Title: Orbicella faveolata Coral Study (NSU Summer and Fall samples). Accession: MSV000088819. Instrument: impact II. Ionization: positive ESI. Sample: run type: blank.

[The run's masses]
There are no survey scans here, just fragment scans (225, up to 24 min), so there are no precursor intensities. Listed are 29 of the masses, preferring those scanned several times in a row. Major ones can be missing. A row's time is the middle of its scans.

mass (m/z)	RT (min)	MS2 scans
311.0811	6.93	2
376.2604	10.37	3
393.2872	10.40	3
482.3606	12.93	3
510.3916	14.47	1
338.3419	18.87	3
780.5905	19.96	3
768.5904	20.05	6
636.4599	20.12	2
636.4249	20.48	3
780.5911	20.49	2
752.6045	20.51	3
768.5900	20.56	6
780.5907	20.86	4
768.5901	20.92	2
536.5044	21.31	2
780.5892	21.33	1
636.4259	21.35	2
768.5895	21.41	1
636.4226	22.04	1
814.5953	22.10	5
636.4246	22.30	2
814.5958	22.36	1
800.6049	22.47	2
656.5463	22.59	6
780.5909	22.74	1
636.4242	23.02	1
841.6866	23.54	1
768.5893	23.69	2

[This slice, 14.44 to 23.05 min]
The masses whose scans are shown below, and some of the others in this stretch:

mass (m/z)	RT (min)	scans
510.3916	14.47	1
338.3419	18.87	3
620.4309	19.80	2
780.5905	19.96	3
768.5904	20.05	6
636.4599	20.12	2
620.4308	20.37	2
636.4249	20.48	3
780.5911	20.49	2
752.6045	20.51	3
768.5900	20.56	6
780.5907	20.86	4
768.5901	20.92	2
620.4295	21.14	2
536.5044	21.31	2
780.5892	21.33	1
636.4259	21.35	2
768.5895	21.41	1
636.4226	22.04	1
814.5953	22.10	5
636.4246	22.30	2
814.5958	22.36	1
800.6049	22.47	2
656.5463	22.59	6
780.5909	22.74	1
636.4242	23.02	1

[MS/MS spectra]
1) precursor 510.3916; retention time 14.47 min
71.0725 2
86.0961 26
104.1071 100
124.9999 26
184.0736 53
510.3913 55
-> Probably LPC O-18:0, C26H56NO6P, as [M+H]+. Estimated probability 0.77.
Annotated peaks: 86.0961: C5H12N+; 104.1071: C5H14NO+; 124.9999: C2H6O4P+; 510.3913: C26H57NO6P+ (precursor)

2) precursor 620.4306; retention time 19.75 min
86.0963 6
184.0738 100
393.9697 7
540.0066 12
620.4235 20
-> Probably PC 24:1, C32H62NO8P, as [M+H]+. Estimated probability 0.90.
Annotated peaks: 86.0963: C5H12N+; 620.4235: C32H63NO8P+ (precursor)

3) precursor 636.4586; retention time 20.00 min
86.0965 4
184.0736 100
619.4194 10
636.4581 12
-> Probably PC 25:0, C33H66NO8P, as [M+H]+. Estimated probability 0.80.
Annotated peaks: 86.0965: C5H12N+; 636.4581: C33H67NO8P+ (precursor)

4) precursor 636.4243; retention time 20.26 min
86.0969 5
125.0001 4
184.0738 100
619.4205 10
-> Likely formula C32H62NO9P ([M+H]+, ion C32H63NO9P+). Estimated probability 0.85. Likely class: Glycerophospholipids.
Annotated peaks: 86.0969: C5H12N+; 125.0001: C2H6O4P+

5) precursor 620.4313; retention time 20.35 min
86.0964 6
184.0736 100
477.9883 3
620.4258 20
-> Probably PC 24:1, C32H62NO8P, as [M+H]+. Estimated probability 0.89.
Annotated peaks: 86.0964: C5H12N+; 620.4258: C32H63NO8P+ (precursor)

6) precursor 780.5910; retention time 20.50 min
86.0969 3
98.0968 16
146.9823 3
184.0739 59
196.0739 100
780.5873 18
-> Tentative composition C45H83NO7P+.
Annotated peaks: 98.0968: C6H12N+; 196.0739: C6H15NO4P+; 780.5873: C45H83NO7P+ (precursor)

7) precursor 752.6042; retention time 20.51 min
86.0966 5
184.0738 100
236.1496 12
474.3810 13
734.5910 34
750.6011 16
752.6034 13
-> Tentative formulas, best first: C44H82NO8+, score 0.84. The first would be C44H81NO8 as [M+H]+. Under C44H82NO8+: assigned product ions: 734.5910 C44H80NO7+, 474.3810 C26H52NO6+, 236.1496 C10H22NO5+, 86.0966 C5H12N+. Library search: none.

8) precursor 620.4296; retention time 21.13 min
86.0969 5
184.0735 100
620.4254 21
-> Probably PC 24:1, C32H62NO8P, as [M+H]+. Estimated probability 0.90.
Annotated peaks: 86.0969: C5H12N+; 620.4254: C32H63NO8P+ (precursor)

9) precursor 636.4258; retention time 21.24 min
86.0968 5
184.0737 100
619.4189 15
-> Likely formula C32H62NO9P ([M+H]+, ion C32H63NO9P+). Estimated probability 0.84. Likely class: Glycerophospholipids.
Annotated peaks: 86.0968: C5H12N+

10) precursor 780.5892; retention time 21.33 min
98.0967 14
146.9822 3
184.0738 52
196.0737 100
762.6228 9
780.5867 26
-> Tentative composition C45H83NO7P+.
Annotated peaks: 98.0967: C6H12N+; 196.0737: C6H15NO4P+; 780.5867: C45H83NO7P+ (precursor)

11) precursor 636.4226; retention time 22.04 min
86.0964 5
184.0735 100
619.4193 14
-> Likely formula C32H62NO9P ([M+H]+, ion C32H63NO9P+). Estimated probability 0.84. Likely class: Glycerophospholipids.
Annotated peaks: 86.0964: C5H12N+

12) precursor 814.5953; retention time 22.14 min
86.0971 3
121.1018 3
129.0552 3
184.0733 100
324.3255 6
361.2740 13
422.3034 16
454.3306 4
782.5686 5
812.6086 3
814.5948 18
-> Likely formula C45H84NO9P ([M+H]+, ion C45H85NO9P+). Estimated probability 0.76. Likely class: Glycerophospholipids.
Annotated peaks: 324.3255: C21H42NO+; 361.2740: C23H37O3+; 782.5686: C44H81NO8P+ loss of CH4O; 814.5948: C45H85NO9P+ (precursor)

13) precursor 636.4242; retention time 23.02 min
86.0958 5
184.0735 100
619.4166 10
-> Likely formula C32H62NO9P ([M+H]+, ion C32H63NO9P+). Estimated probability 0.85. Likely class: Glycerophospholipids.
Annotated peaks: 86.0958: C5H12N+

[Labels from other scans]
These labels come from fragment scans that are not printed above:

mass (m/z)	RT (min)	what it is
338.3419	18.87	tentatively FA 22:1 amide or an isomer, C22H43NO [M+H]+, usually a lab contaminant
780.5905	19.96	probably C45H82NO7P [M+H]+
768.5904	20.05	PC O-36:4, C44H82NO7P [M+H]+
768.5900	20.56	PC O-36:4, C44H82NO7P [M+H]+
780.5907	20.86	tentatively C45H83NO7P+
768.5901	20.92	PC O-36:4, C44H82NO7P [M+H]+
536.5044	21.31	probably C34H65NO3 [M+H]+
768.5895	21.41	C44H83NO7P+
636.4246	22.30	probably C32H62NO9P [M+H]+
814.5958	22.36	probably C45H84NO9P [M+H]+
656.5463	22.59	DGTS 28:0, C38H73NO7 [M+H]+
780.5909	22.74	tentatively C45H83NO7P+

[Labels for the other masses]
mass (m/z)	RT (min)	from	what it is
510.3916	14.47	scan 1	likely LPC O-18:0, C26H56NO6P [M+H]+
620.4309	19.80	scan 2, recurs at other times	likely PC 24:1, C32H62NO8P [M+H]+ (perhaps background, or a peak's tail)
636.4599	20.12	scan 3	likely PC 25:0, C33H66NO8P [M+H]+
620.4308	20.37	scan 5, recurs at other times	likely PC 24:1, C32H62NO8P [M+H]+ (perhaps background, or a peak's tail)
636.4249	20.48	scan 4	probably C32H62NO9P [M+H]+
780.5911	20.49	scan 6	tentatively C45H83NO7P+
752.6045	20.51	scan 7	unlabelled
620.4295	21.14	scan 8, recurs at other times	likely PC 24:1, C32H62NO8P [M+H]+ (perhaps background, or a peak's tail)
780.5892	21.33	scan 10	tentatively C45H83NO7P+
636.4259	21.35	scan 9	probably C32H62NO9P [M+H]+
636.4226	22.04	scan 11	probably C32H62NO9P [M+H]+
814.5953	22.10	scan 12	probably C45H84NO9P [M+H]+
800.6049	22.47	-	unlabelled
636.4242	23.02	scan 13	probably C32H62NO9P [M+H]+